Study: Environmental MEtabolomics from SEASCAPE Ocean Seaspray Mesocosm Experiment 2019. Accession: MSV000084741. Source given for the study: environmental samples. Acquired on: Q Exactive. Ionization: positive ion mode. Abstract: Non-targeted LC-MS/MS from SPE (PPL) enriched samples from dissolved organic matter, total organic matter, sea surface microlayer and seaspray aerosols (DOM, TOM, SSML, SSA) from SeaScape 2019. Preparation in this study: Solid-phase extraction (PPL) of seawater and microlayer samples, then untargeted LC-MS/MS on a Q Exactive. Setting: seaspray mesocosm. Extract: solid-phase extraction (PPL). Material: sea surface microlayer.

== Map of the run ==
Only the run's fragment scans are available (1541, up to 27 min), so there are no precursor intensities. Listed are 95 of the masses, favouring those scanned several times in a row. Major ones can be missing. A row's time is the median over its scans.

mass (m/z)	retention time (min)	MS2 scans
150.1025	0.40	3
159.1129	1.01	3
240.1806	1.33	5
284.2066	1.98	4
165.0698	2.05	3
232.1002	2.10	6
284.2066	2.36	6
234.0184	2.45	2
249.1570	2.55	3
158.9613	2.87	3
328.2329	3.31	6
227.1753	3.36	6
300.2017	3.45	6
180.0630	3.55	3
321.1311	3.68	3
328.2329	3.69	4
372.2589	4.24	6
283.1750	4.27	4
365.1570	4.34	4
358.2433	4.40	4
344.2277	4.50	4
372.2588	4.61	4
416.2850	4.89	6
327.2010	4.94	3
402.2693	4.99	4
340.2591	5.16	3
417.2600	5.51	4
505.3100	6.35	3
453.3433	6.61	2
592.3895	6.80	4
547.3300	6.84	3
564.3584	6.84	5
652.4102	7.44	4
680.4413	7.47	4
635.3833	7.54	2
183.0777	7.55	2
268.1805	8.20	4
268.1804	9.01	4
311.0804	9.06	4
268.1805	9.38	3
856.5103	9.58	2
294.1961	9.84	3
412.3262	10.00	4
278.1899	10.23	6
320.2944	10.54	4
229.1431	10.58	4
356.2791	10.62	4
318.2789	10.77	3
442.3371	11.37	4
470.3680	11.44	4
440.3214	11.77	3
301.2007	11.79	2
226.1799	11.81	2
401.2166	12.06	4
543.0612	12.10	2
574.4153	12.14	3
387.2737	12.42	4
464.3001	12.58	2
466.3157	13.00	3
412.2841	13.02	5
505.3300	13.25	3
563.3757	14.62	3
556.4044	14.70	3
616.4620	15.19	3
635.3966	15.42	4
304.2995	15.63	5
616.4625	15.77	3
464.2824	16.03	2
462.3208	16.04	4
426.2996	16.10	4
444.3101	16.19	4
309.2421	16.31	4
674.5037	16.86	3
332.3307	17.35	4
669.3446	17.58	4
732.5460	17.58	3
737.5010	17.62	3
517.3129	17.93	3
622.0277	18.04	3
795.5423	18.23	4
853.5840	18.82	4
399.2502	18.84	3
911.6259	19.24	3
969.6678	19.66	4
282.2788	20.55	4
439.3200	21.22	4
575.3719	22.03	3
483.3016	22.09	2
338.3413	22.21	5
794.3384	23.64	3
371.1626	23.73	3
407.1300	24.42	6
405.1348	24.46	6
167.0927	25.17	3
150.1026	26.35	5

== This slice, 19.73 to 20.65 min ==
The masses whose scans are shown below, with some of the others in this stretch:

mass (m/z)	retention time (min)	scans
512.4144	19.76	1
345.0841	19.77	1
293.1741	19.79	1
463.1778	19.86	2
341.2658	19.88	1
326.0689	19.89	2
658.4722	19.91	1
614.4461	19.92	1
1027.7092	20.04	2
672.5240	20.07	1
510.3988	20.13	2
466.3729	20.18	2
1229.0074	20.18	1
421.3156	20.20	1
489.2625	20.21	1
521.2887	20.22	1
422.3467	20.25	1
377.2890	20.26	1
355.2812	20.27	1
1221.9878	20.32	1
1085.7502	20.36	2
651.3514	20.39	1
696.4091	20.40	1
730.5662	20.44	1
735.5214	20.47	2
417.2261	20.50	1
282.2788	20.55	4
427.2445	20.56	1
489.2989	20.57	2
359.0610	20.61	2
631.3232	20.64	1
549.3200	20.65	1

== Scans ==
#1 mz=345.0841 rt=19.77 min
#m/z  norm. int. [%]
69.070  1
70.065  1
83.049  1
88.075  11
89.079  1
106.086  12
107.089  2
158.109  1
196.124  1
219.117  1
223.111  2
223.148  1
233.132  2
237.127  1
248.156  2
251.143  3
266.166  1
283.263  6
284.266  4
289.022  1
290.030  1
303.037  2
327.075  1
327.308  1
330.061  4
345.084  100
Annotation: Neutral losses: C3H6 to 303.037. By mass alone: 106.086 C4H12NO2+, 88.075 C4H10NO+, 70.065 C4H8N+, 69.070 C5H9+.

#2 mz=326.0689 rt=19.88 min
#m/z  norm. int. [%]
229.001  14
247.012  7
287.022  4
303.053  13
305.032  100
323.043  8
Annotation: Likely metal adduct ion. Confidence 0.53.

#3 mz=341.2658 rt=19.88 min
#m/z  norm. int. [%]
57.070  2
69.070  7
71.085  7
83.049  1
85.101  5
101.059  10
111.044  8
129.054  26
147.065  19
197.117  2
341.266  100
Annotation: Best ion formula, uncertain: C20H37O4+. Confidence 0.64.
Peak assignments: 57.070 C4H9+; 69.070 C5H9+; 71.085 C5H11+; 83.049 C5H7O+; 85.101 C6H13+; 101.059 C5H9O2+; 111.044 C6H7O2+; 129.054 C6H9O3+; 147.065 C6H11O4+; 197.117 C11H17O3+; 341.266 C20H37O4+ precursor
Structure candidates for C20H36O4 [M+H]+, most likely first: 4% 6-O-(3-methylbut-3-enyl) 1-O-nonyl hexanedioate, C=C(C)CCOC(=O)CCCCC(=O)OCCCCCCCCC; 4% 1-O-nonyl 6-O-pent-4-en-2-yl hexanedioate, C=CCC(C)OC(=O)CCCCC(=O)OCCCCCCCCC; 3% 1-O-nonyl 6-O-pent-4-enyl hexanedioate, C=CCCCOC(=O)CCCCC(=O)OCCCCCCCCC; 89% none of these

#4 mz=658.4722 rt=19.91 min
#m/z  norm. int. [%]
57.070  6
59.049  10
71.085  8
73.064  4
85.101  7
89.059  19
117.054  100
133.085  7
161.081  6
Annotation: Ion C32H68NO12+, likely [M+NH4]+ of C32H64O12; structure open. Confidence 0.99. Class: Carboxylic acids and derivatives.
Peak assignments: 57.070 C4H9+; 59.049 C3H7O+; 71.085 C5H11+; 73.064 C4H9O+; 85.101 C6H13+; 89.059 C4H9O2+; 117.054 C5H9O3+; 133.085 C6H13O3+; 161.081 C7H13O4+
Structure candidates for C32H64O12 [M+NH4]+, most likely first: 21% CCCCCCCCCCCOCCOCCOCCOCCOCCOCCOCCOCCOCCOCC(=O)OC (in silico); 79% none of these

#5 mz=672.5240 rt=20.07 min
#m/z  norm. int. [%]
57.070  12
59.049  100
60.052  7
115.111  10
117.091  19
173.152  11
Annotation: Best ion formula, uncertain: C34H74NO11+. Another ion of the same compound would help confirm this. Confidence 0.63.
Peak assignments: 57.070 C4H9+; 59.049 C3H7O+; 115.111 C7H15O+; 117.091 C6H13O2+

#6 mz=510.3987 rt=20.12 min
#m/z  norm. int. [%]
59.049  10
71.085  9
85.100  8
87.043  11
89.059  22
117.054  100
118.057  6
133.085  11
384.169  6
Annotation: Ion C26H56NO8+, likely [M+NH4]+ of C26H52O8; structure open. Confidence 0.97.
Peak assignments: 59.049 C3H7O+; 71.085 C5H11+; 85.100 C6H13+; 87.043 C4H7O2+; 89.059 C4H9O2+; 117.054 C5H9O3+; 133.085 C6H13O3+
Structure candidates for C26H52O8 [M+NH4]+, most likely first: 49% CCCCCCCCCCCCCOCCOCCOCCOCCOCCOCC(=O)OC; 13% CCCCCCCCCCCCOCCOCCOCCOCCOCCOCCC(=O)OC; 5% CCCCCCCCCCCCCOCCOCCOCCOCCOCCOCCC(=O)O; 33% none of these

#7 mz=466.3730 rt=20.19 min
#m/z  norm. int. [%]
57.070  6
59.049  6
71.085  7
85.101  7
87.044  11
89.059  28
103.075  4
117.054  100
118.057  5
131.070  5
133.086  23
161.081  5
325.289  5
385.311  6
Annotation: Tentatively CCCCCCCCCCCCCOCCOCCOCCOCCOCC(=O)OC or a related isomer (C24H48O7, [M+NH4]+). Confidence 0.56. Class: Carboxylic acids and derivatives.
Peak assignments: 57.070 C4H9+; 59.049 C3H7O+; 71.085 C5H11+; 85.101 C6H13+; 87.044 C4H7O2+; 103.075 C5H11O2+; 117.054 C5H9O3+; 131.070 C6H11O3+; 161.081 C7H13O4+

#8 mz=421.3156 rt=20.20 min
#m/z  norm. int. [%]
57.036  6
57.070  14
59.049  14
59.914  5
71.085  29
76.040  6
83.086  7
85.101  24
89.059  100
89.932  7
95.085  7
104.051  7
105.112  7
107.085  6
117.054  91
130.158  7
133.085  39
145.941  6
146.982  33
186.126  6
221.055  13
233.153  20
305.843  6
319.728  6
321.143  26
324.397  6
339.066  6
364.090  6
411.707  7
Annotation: Ion C22H45O7+, likely [M+H]+ of C22H44O7; structure open. Confidence 0.85.
Peak assignments: 57.070 C4H9+; 59.049 C3H7O+; 71.085 C5H11+; 83.086 C6H11+; 85.101 C6H13+; 89.059 C4H9O2+; 95.085 C7H11+; 107.085 C8H11+; 117.054 C5H9O3+; 133.085 C6H13O3+
Structure candidates for C22H44O7 [M+H]+, most likely first: 10% CCCCCCCCCCCOCCOCCOCCOCCOCC(=O)OC (in silico); 90% none of these

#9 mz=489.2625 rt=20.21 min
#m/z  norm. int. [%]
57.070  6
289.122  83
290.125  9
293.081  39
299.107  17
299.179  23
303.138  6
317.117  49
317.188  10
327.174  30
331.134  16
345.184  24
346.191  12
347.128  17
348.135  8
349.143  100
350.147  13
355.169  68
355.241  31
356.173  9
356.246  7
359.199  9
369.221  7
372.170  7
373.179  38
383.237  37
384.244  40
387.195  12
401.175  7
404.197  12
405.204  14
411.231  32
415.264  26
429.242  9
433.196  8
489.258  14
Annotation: Ranked ion formulas (unconfirmed): C31H37O5+, score 0.84. Assuming C31H37O5+: assigned ions: 429.242 C29H33O3+, 415.264 C29H35O2+, 411.231 C29H31O2+, 387.195 C26H27O3+, 383.237 C28H31O+, 373.179 C25H25O3+, 369.221 C27H29O+, 359.199 C25H27O2+, 355.241 C27H31+, 355.169 C25H23O2+, 349.143 C22H21O4+, 347.128 C22H19O4+, 345.184 C24H25O2+, 327.174 C24H23O+, 317.117 C21H17O3+, 303.138 C21H19O2+, 299.179 C23H23+, 299.107 C21H15O2+, 293.081 C18H13O4+, 289.122 C20H17O2+, 57.070 C4H9+.

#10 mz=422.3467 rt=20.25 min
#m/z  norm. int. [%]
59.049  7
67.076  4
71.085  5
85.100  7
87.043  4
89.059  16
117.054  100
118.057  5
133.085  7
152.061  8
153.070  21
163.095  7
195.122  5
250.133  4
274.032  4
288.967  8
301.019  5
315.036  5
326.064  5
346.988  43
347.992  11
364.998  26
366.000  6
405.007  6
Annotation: Ion C22H48NO6+, likely [M+NH4]+ of C22H44O6; structure open. Confidence 0.92.
Peak assignments: 59.049 C3H7O+; 71.085 C5H11+; 85.100 C6H13+; 87.043 C4H7O2+; 117.054 C5H9O3+; 195.122 C8H19O5+
Structure candidates for C22H44O6 [M+NH4]+, most likely first: 49% methyl 2-[2-[2-(2-tridecoxyethoxy)ethoxy]ethoxy]acetate, CCCCCCCCCCCCCOCCOCCOCCOCC(=O)OC; 4% 3-[2-[2-(2-tridecoxyethoxy)ethoxy]ethoxy]propanoic acid, CCCCCCCCCCCCCOCCOCCOCCOCCC(=O)O; 47% none of these

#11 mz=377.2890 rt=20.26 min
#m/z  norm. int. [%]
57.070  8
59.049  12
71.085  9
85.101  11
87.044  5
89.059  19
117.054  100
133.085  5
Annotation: Ion C20H41O6+, likely [M+H]+ of C20H40O6; structure open. Confidence 0.99. Class: Carboxylic acids and derivatives.
Peak assignments: 57.070 C4H9+; 59.049 C3H7O+; 71.085 C5H11+; 85.101 C6H13+; 87.044 C4H7O2+; 89.059 C4H9O2+; 117.054 C5H9O3+; 133.085 C6H13O3+
Structure candidates for C20H40O6 [M+H]+, most likely first: 15% CCCCCCCCCCCOCCOCCOCCOCC(=O)OC (in silico); 85% none of these

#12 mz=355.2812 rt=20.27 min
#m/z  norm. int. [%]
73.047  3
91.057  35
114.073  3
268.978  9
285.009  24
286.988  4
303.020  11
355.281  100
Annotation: Composition C19H40NaO4+; not identified further. Another ion of the same compound would help confirm this.

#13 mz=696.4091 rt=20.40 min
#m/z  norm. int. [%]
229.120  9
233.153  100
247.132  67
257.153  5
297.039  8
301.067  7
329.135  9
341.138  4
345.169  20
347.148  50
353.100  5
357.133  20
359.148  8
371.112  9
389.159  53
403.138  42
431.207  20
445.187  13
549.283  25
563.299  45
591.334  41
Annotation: Best ion formula, uncertain: C40H58NO9+. Confidence 0.51.
Peak assignments: 233.153 C15H21O2+; 247.132 C15H19O3+; 257.153 C17H21O2+; 297.039 C16H9O6+; 341.138 C20H21O5+; 345.169 C20H25O5+; 347.148 C19H23O6+; 357.133 C20H21O6+; 359.148 C20H23O6+; 371.112 C20H19O7+; 389.159 C21H25O7+; 403.138 C21H23O8+; 431.207 C27H29NO4+•; 549.283 C33H41O7+; 563.299 C34H43O7+; 591.334 C39H45NO4+•

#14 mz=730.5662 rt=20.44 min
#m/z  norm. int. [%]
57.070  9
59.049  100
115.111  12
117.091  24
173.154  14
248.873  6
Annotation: Ion C37H80NO12+, likely [M+NH4]+ of C37H76O12; structure open. Confidence 0.85. Class: Organooxygen compounds.
Peak assignments: 57.070 C4H9+; 59.049 C3H7O+; 115.111 C7H15O+; 117.091 C6H13O2+; 173.154 C10H21O2+
Structure candidates for C37H76O12 [M+NH4]+, most likely first: 35% CCCCOCC(C)OCC(C)OCC(C)OCC(C)OCC(C)OCC(C)OCC(C)OCC(C)OCC(C)OCC(C)OCC(C)O; 20% CCCCOC(C)COC(C)COC(C)COC(C)COC(C)COC(C)COC(C)COC(C)COC(C)COC(C)COC(C)CO; 3% CCCCOCCCOCCCOCCCOCCCOCCCOCCCOCCCOCCCOCCCOCCCOCCCO; 42% none of these

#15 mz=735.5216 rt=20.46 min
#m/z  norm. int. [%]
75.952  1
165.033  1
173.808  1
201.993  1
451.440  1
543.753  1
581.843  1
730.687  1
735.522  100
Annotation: Elutes with scan 14, and together they fit one molecule, C37H76O12, as [M+NH4]+ there and [M+Na]+ here. That would make the ion C37H76NaO12+.

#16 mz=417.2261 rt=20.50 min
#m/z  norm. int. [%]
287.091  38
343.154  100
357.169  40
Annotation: Ion C24H33O6+, likely [M+H]+ of C24H32O6; structure open. Confidence 0.86.
Peak assignments: 287.091 C16H15O5+; 343.154 C20H23O5+; 357.169 C21H25O5+

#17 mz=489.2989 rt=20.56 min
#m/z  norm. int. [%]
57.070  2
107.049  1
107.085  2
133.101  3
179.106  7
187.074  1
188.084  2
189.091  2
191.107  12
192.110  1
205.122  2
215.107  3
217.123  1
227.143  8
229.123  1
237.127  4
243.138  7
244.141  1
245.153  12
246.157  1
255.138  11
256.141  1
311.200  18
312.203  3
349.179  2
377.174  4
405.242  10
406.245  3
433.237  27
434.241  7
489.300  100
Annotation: Best ion formula, uncertain: C32H41O4+. Confidence 0.67.
Peak assignments: 57.070 C4H9+; 107.049 C7H7O+; 107.085 C8H11+; 133.101 C10H13+; 179.106 C11H15O2+; 187.074 C12H11O2+; 189.091 C12H13O2+; 191.107 C12H15O2+; 205.122 C13H17O2+; 215.107 C14H15O2+; 227.143 C16H19O+; 229.123 C15H17O2+; 237.127 C17H17O+; 243.138 C16H19O2+; 245.153 C16H21O2+; 255.138 C17H19O2+; 311.200 C21H27O2+; 349.179 C23H25O3+; 377.174 C24H25O4+; 405.242 C27H33O3+; 433.237 C28H33O4+; 489.300 C32H41O4+ precursor

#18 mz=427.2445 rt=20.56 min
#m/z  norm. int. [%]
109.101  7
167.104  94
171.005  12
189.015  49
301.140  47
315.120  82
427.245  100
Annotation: Ion C24H36NaO5+, likely [M+Na]+ of C24H36O5; structure open. Confidence 0.98. Class: Benzene and substituted derivatives.
Peak assignments: 109.101 C8H13+; 167.104 C8H16NaO2+; 189.015 C8H6NaO4+; 301.140 C16H22NaO4+; 315.120 C16H20NaO5+; 427.245 C24H36NaO5+ precursor
Structure candidates for C24H36O5 [M+Na]+, most likely first: 8% CCCCC(CC)COC(=O)c1ccccc1C(=O)OCC(CC)CCC(C)=O (in silico); 5% 2-O-octanoyl 1-O-octyl benzene-1,2-dicarboxylate, CCCCCCCCOC(=O)c1ccccc1C(=O)OC(=O)CCCCCCC; 87% none of these

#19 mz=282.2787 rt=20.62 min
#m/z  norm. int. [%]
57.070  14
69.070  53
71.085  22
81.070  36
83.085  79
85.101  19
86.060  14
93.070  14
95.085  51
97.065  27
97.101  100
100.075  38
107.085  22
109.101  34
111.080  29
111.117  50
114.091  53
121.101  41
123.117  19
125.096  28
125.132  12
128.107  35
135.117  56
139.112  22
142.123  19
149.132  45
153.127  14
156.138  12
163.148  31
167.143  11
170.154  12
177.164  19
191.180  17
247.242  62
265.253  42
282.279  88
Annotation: A weak lead: FA 18:1 amide, C18H35NO, [M+H]+. Confidence 0.52.
Peak assignments: 57.070 C4H9+; 69.070 C5H9+; 71.085 C5H11+; 81.070 C6H9+; 83.085 C6H11+; 85.101 C6H13+; 86.060 C4H8NO+; 93.070 C7H9+; 95.085 C7H11+; 97.065 C6H9O+; 97.101 C7H13+; 100.075 C5H10NO+; 107.085 C8H11+; 109.101 C8H13+; 111.080 C7H11O+; 111.117 C8H15+; 114.091 C6H12NO+; 121.101 C9H13+; 123.117 C9H15+; 125.096 C8H13O+; 125.132 C9H17+; 128.107 C7H14NO+; 135.117 C10H15+; 139.112 C9H15O+; 142.123 C8H16NO+; 149.132 C11H17+; 153.127 C10H17O+; 156.138 C9H18NO+; 167.143 C11H19O+; 170.154 C10H20NO+; 247.242 C18H31+; 265.253 C18H33O+; 282.279 C18H36NO+ precursor

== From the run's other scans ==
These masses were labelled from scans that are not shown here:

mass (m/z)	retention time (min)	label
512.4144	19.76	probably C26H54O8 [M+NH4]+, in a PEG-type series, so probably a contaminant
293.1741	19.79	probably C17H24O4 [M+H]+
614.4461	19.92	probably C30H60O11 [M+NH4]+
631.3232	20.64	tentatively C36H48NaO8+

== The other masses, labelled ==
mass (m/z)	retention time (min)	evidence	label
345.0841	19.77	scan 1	unassigned
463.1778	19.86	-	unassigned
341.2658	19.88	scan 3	tentatively C20H37O4+
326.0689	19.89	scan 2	probably a metal adduct ion
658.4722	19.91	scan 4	probably C32H64O12 [M+NH4]+
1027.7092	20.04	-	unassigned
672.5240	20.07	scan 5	tentatively C34H74NO11+
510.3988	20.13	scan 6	probably C26H52O8 [M+NH4]+
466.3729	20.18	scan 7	tentatively CCCCCCCCCCCCCOCCOCCOCCOCCOCC(=O)OC or an isomer, C24H48O7 [M+NH4]+, usually a lab contaminant
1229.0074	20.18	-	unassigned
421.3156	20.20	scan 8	probably C22H44O7 [M+H]+
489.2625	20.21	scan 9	unassigned
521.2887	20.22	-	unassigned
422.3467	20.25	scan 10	probably C22H44O6 [M+NH4]+
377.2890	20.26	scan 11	probably C20H40O6 [M+H]+
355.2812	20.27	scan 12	probably C19H40NaO4+
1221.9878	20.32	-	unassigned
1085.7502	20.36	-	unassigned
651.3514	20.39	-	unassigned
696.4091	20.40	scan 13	tentatively C40H58NO9+
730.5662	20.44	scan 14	probably C37H76O12 [M+NH4]+
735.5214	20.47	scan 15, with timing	probably [M+Na]+ of the molecule that gives 730.5662 (C37H76O12)
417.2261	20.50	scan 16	probably C24H32O6 [M+H]+
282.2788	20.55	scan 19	tentatively FA 18:1 amide, C18H35NO [M+H]+, usually a lab contaminant
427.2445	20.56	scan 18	probably C24H36O5 [M+Na]+
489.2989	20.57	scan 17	tentatively C32H41O4+
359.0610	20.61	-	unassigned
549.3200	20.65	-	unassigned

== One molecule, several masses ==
- At 20.44 min, 2 masses probably come from one molecule, C37H76O12: 730.5662 [M+NH4]+ and 735.5214 [M+Na]+.